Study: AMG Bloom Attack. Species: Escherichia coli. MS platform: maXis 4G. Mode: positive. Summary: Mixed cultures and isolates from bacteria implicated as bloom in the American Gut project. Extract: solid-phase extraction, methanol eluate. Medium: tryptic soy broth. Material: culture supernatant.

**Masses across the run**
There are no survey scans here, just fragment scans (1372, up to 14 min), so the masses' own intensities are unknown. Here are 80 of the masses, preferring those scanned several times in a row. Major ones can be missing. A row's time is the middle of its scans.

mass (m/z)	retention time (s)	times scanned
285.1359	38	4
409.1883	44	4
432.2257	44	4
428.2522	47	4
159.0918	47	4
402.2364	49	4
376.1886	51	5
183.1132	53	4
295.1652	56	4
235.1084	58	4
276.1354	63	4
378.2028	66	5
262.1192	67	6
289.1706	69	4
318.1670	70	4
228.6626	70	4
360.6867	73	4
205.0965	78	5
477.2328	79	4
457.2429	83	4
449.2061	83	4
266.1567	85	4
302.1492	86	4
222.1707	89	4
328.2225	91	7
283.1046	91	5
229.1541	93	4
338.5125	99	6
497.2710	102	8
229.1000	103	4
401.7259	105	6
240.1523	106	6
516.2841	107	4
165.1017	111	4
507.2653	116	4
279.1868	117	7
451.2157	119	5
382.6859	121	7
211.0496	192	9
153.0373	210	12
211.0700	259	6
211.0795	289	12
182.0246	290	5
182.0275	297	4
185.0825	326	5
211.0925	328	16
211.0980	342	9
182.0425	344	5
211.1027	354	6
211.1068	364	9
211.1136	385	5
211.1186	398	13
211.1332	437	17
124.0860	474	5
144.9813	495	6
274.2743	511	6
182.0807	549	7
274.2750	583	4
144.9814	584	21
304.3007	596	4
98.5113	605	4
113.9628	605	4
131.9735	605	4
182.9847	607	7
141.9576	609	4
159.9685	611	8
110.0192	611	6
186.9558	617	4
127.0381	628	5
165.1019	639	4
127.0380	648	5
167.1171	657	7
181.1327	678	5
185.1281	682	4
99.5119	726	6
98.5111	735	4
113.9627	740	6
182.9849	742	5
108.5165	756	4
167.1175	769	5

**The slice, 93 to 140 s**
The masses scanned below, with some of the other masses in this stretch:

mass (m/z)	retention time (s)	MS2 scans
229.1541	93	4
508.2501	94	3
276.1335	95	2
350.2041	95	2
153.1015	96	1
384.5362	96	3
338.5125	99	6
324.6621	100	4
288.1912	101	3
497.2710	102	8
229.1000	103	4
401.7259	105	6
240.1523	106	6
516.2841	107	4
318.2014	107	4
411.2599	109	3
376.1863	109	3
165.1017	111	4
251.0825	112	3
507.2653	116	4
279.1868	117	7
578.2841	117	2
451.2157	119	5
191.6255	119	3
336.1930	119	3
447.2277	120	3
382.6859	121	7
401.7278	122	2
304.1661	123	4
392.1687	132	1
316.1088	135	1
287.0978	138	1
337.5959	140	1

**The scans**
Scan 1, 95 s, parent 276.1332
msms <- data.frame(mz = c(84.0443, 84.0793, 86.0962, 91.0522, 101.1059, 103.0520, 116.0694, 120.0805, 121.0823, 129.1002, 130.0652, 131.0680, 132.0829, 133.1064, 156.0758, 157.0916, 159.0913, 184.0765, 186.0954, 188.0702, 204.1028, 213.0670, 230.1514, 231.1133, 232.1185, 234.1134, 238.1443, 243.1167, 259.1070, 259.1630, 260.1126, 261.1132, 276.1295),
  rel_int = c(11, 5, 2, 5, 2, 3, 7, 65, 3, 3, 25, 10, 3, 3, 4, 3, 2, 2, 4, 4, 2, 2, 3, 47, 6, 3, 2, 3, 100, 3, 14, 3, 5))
Ion formula C14H18N3O3+; adduct and structure open. Likely class: Carboxylic acids and derivatives.
Annotated peaks: 84.0443 = C4H6NO+; 84.0793 = C5H10N+; 116.0694 = C5H10NO2+; 120.0805 = C8H10N+; 130.0652 = C9H8N+; 156.0758 = C6H10N3O2+; 231.1133 = C13H15N2O2+ loss of CH3NO; 259.1070 = C14H15N2O3+ loss of NH3

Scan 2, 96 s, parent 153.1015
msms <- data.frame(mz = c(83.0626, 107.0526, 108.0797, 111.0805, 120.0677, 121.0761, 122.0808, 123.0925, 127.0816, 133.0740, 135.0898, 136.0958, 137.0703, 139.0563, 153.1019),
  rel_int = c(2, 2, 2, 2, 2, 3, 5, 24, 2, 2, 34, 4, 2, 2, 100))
Ion C8H13N2O+, likely [M+H]+ of C8H12N2O; structure open.
Annotated peaks: 108.0797 = C7H10N+ loss of CH3NO; 111.0805 = C7H11O+ loss of CH2N2; 121.0761 = C7H9N2+ loss of CH4O; 123.0925 = C7H11N2+ loss of CH2O; 135.0898 = C8H11N2+ loss of H2O; 137.0703 = C7H9N2O+ loss of CH4; 153.1019 = C8H13N2O+ precursor

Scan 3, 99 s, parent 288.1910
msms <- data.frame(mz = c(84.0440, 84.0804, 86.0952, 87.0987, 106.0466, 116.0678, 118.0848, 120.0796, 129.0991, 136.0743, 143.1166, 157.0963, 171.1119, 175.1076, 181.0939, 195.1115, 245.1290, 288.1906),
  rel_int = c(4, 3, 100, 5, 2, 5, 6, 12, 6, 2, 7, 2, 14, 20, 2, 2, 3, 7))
Ion C13H26N3O4+, likely [M+H]+ of C13H25N3O4; structure open. Likely class: Polypeptides.
Chance of each structure for C13H25N3O4 [M+H]+: 0.28 Leu-Gly-Val, CC(C)CC(N)C(=O)NCC(=O)NC(C(=O)O)C(C)C; 0.17 Ile-Gly-Val, CCC(C)C(N)C(=O)NCC(=O)NC(C(=O)O)C(C)C; 0.55 something else
Annotated peaks: 84.0440 = C4H6NO+; 86.0952 = C5H12N+; 118.0848 = C5H12NO2+; 120.0796 = C8H10N+; 143.1166 = C7H15N2O+; 171.1119 = C8H15N2O2+; 175.1076 = C7H15N2O3+; 288.1906 = C13H26N3O4+ precursor

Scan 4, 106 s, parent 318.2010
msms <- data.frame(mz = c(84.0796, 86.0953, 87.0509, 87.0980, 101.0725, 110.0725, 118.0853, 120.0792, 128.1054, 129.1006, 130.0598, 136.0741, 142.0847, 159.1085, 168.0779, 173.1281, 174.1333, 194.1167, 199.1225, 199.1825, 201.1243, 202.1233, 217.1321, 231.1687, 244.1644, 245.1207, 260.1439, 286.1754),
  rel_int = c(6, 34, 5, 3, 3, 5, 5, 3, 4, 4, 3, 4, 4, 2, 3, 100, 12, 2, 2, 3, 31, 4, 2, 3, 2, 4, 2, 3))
Ion C14H28N3O5+, likely [M+H]+ of C14H27N3O5; structure open.
Chance of each structure for C14H27N3O5 [M+H]+: 0.19 Ser-Leu-Val, CC(C)CC(NC(=O)C(N)CO)C(=O)NC(C(=O)O)C(C)C; 0.11 Ser-Ile-Val, CCC(C)C(NC(=O)C(N)CO)C(=O)NC(C(=O)O)C(C)C; 0.70 something else
Annotated peaks: 84.0796 = C5H10N+; 86.0953 = C5H12N+; 118.0853 = C5H12NO2+; 128.1054 = C7H14NO+; 129.1006 = C6H13N2O+; 136.0741 = C8H10NO+; 142.0847 = C7H12NO2+; 173.1281 = C8H17N2O2+; 201.1243 = C9H17N2O3+

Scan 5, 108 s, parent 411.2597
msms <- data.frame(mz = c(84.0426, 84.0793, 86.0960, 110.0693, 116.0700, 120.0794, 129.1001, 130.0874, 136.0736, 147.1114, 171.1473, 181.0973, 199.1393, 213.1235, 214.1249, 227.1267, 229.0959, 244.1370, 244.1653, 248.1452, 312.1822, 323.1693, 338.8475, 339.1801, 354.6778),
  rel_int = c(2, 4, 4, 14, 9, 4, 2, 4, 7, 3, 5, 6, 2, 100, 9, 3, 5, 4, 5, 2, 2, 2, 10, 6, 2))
Ion C20H35N4O5+, likely [M+H]+ of C20H34N4O5; structure open. Likely class: Polypeptides.
Chance of each structure for C20H34N4O5 [M+H]+: 0.19 CC(C)C(N)C(=O)NC(C(=O)N1CCCC1C(=O)N1CCCC1C(=O)O)C(C)C; 0.81 something else
Annotated peaks: 84.0793 = C5H10N+; 86.0960 = C5H12N+; 116.0700 = C5H10NO2+; 171.1473 = C9H19N2O+; 181.0973 = C9H13N2O2+; 213.1235 = C10H17N2O3+; 244.1653 = C11H22N3O3+

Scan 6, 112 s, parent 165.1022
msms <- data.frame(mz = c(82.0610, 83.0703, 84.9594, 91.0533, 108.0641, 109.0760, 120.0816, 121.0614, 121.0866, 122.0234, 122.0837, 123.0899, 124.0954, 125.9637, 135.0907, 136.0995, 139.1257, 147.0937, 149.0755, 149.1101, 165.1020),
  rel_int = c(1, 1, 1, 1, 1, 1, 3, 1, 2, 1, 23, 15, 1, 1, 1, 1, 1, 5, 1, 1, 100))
Ion C9H13N2O+, likely [M+H]+ of C9H12N2O; structure open.
Annotated peaks: 91.0533 = C7H7+ loss of C2H6N2O; 120.0816 = C8H10N+ loss of CH3NO; 123.0899 = C7H11N2+ loss of C2H2O; 165.1020 = C9H13N2O+ precursor

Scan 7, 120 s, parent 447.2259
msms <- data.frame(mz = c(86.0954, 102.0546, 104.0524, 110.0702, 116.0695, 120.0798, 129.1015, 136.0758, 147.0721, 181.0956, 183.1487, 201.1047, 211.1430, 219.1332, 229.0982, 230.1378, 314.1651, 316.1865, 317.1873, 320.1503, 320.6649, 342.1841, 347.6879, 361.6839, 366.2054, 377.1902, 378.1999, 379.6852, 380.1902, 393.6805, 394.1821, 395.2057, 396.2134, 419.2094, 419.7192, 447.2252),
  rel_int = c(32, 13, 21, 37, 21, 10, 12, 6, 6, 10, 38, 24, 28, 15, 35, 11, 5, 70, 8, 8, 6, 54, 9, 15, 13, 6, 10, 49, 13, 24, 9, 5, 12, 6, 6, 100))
Ion C19H35N4O6S+, likely [M+H]+ of C19H34N4O6S; structure open.
Chance of each structure for C19H34N4O6S [M+H]+: 0.08 CSCCC(N)C(=O)N1CCCC1C(=O)NC(CC(C)C)C(=O)NC(CO)C(=O)O (in silico); 0.07 CCC(C)C(NC(=O)C1CCCN1C(=O)C(N)CCSC)C(=O)NC(CO)C(=O)O (in silico); 0.85 something else
Annotated peaks: 86.0954 = C5H12N+; 102.0546 = C4H8NO2+; 104.0524 = C4H10NS+; 110.0702 = C5H8N3+; 116.0695 = C5H10NO2+; 120.0798 = C8H10N+; 129.1015 = C6H13N2O+; 136.0758 = C8H10NO+; 181.0956 = C9H13N2O2+; 183.1487 = C10H19N2O+; 201.1047 = C9H17N2OS+; 211.1430 = C11H19N2O2+; 219.1332 = C9H19N2O4+; 230.1378 = C11H20NO4+; 342.1841 = C16H28N3O3S+; 366.2054 = C15H32N3O5S+ loss of C4H3NO; 378.1999 = C19H28N3O5+; 394.1821 = C19H28N3O4S+ loss of 2 H2O + NH3; 447.2252 = C19H35N4O6S+ precursor

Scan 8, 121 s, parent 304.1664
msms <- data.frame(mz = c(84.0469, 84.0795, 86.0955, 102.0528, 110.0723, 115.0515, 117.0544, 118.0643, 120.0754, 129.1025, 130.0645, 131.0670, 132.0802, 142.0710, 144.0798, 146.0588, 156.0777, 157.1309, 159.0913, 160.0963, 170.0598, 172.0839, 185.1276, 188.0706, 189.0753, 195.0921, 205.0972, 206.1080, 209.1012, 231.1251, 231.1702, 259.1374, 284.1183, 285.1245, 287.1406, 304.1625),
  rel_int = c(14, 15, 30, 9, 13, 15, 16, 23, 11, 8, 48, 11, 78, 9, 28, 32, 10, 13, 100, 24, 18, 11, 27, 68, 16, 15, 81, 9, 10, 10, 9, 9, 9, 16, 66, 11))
Tentatively tryptophylvaline, CC(C)C(NC(=O)C(N)Cc1c[nH]c2ccccc12)C(=O)O or a related isomer (C16H21N3O3, [M+H]+). Likely class: Carboxylic acids and derivatives.
Annotated peaks: 84.0795 = C5H10N+; 86.0955 = C5H12N+; 115.0515 = C4H7N2O2+; 117.0544 = C5H9O3+; 118.0643 = C8H8N+; 120.0754 = C3H10N3O2+; 129.1025 = C6H13N2O+; 130.0645 = C9H8N+; 132.0802 = C9H10N+; 144.0798 = C10H10N+; 146.0588 = C9H8NO+; 159.0913 = C10H11N2+; 170.0598 = C11H8NO+; 185.1276 = C9H17N2O2+; 188.0706 = C11H10NO2+; 195.0921 = C13H11N2+; 205.0972 = C11H13N2O2+ loss of C5H9NO; 287.1406 = C16H19N2O3+ loss of NH3; 304.1625 = C16H22N3O3+ precursor

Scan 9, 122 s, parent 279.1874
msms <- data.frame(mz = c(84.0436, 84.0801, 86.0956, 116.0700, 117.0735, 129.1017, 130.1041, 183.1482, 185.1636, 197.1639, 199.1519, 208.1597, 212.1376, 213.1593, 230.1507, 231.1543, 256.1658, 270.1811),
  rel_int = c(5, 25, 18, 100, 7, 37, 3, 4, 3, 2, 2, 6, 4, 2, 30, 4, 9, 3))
Low-mass fragments fit 86.0956 C5H12N+, 84.0801 C5H10N+. Possible markers: 86.0956 (leucine or isoleucine immonium), 84.0801 (lysine or pipecolate immonium). No formula scored well. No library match.

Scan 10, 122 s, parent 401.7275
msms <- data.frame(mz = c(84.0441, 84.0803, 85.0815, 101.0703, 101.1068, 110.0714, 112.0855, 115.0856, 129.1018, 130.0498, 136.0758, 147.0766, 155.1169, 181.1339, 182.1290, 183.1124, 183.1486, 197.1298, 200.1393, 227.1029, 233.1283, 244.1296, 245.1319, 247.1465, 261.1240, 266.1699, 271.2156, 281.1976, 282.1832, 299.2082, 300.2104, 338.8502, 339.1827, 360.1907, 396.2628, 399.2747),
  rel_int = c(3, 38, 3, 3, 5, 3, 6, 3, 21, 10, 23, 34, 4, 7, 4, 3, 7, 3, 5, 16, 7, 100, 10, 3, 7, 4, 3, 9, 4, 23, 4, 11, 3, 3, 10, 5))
Low-mass fragments fit 101.1068 C5H13N2+, 84.0803 C5H10N+. Possible markers: 84.0803 (lysine or pipecolate immonium). No formula scored well. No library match.

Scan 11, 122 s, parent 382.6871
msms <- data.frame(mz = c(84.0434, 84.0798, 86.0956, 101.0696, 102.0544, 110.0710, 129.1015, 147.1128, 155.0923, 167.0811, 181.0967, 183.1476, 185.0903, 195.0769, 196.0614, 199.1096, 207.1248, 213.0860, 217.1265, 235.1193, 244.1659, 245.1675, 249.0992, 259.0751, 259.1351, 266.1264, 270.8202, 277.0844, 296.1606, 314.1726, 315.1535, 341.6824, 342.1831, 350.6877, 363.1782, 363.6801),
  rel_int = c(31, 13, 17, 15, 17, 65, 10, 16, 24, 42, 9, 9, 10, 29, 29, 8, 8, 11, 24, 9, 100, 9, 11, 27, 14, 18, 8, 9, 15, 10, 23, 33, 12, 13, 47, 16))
Low-mass fragments fit 102.0544 C4H8NO2+, 101.0696 C4H9N2O+, 86.0956 C5H12N+, 84.0798 C5H10N+. Possible markers: 86.0956 (leucine or isoleucine immonium). No formula scored well. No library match.

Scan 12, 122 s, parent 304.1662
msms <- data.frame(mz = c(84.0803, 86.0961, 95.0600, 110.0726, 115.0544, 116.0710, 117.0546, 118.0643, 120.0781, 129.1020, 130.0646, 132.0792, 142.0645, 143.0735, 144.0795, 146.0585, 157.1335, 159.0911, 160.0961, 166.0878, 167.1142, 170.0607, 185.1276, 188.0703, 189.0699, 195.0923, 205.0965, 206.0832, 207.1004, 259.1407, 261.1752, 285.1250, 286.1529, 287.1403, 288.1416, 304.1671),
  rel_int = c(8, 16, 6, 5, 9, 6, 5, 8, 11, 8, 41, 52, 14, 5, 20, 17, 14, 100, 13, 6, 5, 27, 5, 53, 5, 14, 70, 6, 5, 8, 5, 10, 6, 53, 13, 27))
Tentatively tryptophylvaline, CC(C)C(NC(=O)C(N)Cc1c[nH]c2ccccc12)C(=O)O or a related isomer (C16H21N3O3, [M+H]+). Likely class: Carboxylic acids and derivatives.
Annotated peaks: 84.0803 = C5H10N+; 86.0961 = C5H12N+; 95.0600 = C5H7N2+; 115.0544 = C9H7+; 116.0710 = C5H10NO2+; 117.0546 = C5H9O3+; 118.0643 = C8H8N+; 129.1020 = C6H13N2O+; 130.0646 = C9H8N+; 132.0792 = C9H10N+; 142.0645 = C10H8N+; 144.0795 = C10H10N+; 146.0585 = C9H8NO+; 157.1335 = C8H17N2O+; 159.0911 = C10H11N2+; 170.0607 = C11H8NO+; 185.1276 = C9H17N2O2+; 188.0703 = C11H10NO2+; 189.0699 = C15H9+; 195.0923 = C13H11N2+; 205.0965 = C11H13N2O2+ loss of C5H9NO; 286.1529 = C16H20N3O2+ loss of H2O; 287.1403 = C16H19N2O3+ loss of NH3; 304.1671 = C16H22N3O3+ precursor

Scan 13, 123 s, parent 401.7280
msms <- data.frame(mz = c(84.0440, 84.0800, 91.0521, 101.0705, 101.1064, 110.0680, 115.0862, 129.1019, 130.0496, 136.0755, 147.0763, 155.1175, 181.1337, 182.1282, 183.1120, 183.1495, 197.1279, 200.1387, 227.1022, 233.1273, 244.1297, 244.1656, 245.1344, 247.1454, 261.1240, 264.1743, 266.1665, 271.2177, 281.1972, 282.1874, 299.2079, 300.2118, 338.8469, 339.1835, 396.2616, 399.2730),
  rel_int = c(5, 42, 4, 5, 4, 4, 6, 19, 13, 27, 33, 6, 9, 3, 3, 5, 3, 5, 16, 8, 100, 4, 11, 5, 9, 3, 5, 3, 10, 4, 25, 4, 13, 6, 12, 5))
Low-mass fragments fit 115.0862 C5H11N2O+, 84.0800 C5H10N+. Possible markers: 84.0800 (lysine or pipecolate immonium). No formula scored well. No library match.

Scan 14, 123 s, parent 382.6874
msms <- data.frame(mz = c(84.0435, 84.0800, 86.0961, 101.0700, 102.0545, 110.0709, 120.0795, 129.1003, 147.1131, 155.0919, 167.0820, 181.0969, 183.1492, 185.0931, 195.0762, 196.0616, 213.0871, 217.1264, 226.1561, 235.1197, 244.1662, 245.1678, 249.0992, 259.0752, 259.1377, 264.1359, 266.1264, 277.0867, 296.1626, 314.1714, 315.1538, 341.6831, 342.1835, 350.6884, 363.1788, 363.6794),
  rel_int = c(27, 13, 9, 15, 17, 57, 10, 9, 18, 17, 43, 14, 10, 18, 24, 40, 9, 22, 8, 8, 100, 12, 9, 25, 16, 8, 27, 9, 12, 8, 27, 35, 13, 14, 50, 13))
Low-mass fragments fit 102.0545 C4H8NO2+, 101.0700 C4H9N2O+, 86.0961 C5H12N+, 84.0800 C5H10N+. No formula scored well. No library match.

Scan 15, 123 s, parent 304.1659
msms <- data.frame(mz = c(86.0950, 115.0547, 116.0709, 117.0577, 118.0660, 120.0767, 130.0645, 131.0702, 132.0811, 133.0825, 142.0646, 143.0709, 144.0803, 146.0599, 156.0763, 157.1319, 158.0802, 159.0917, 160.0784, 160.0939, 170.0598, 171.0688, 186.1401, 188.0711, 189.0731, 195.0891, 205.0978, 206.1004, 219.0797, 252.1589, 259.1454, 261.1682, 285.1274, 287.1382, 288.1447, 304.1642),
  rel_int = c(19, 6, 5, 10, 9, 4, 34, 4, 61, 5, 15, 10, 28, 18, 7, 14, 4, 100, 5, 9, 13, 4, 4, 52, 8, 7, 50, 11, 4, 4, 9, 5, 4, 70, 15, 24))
Tentatively tryptophylvaline, CC(C)C(NC(=O)C(N)Cc1c[nH]c2ccccc12)C(=O)O or a related isomer (C16H21N3O3, [M+H]+).
Annotated peaks: 86.0950 = C5H12N+; 115.0547 = C9H7+; 116.0709 = C5H10NO2+; 118.0660 = C8H8N+; 120.0767 = C3H10N3O2+; 130.0645 = C9H8N+; 132.0811 = C9H10N+; 142.0646 = C10H8N+; 143.0709 = C7H11O3+; 144.0803 = C10H10N+; 146.0599 = C9H8NO+; 156.0763 = C6H10N3O2+; 157.1319 = C8H17N2O+; 158.0802 = C7H12NO3+; 159.0917 = C10H11N2+; 170.0598 = C11H8NO+; 188.0711 = C11H10NO2+; 205.0978 = C11H13N2O2+ loss of C5H9NO; 259.1454 = C15H19N2O2+ loss of CH3NO; 287.1382 = C16H19N2O3+ loss of NH3; 304.1642 = C16H22N3O3+ precursor

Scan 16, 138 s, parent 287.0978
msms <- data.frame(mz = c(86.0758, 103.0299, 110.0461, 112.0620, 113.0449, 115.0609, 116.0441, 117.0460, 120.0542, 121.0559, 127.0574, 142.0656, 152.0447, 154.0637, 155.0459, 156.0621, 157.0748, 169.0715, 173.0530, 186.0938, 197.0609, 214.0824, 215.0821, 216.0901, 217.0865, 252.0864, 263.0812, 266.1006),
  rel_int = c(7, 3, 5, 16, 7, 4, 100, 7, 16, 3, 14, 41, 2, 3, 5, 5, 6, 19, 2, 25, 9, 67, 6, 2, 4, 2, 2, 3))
Low-mass fragments fit 142.0656 C10H8N+. Ranked ion formulas (unconfirmed): C10H15N4O6+, score 0.09. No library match.

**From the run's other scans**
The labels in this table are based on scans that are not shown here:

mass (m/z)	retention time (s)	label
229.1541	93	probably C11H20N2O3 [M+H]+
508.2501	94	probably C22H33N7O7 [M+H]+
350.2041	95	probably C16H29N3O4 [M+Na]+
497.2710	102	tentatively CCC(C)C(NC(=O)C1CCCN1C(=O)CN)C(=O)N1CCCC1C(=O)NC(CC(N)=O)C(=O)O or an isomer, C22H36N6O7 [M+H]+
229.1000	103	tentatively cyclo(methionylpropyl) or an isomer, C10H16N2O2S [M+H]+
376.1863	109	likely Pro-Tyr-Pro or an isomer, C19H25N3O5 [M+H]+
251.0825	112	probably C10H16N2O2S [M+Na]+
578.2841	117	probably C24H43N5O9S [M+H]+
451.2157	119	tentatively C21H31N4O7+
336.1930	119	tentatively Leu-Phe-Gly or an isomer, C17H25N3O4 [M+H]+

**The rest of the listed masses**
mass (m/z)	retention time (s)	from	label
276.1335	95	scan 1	C14H18N3O3+
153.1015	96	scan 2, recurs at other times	probably C8H12N2O [M+H]+ (perhaps background, or a peak's tail)
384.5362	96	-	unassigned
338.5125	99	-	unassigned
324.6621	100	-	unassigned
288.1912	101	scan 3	probably C13H25N3O4 [M+H]+
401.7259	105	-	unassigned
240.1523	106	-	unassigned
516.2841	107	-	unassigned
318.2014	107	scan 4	probably C14H27N3O5 [M+H]+
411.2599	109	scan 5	probably C20H34N4O5 [M+H]+
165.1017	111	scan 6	probably C9H12N2O [M+H]+
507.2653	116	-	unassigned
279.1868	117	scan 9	unassigned
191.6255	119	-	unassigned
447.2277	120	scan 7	probably C19H34N4O6S [M+H]+
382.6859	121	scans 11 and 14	unassigned
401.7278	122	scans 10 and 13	unassigned
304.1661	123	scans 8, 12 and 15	tentatively tryptophylvaline or an isomer, C16H21N3O3 [M+H]+
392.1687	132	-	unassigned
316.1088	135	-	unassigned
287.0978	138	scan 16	unassigned
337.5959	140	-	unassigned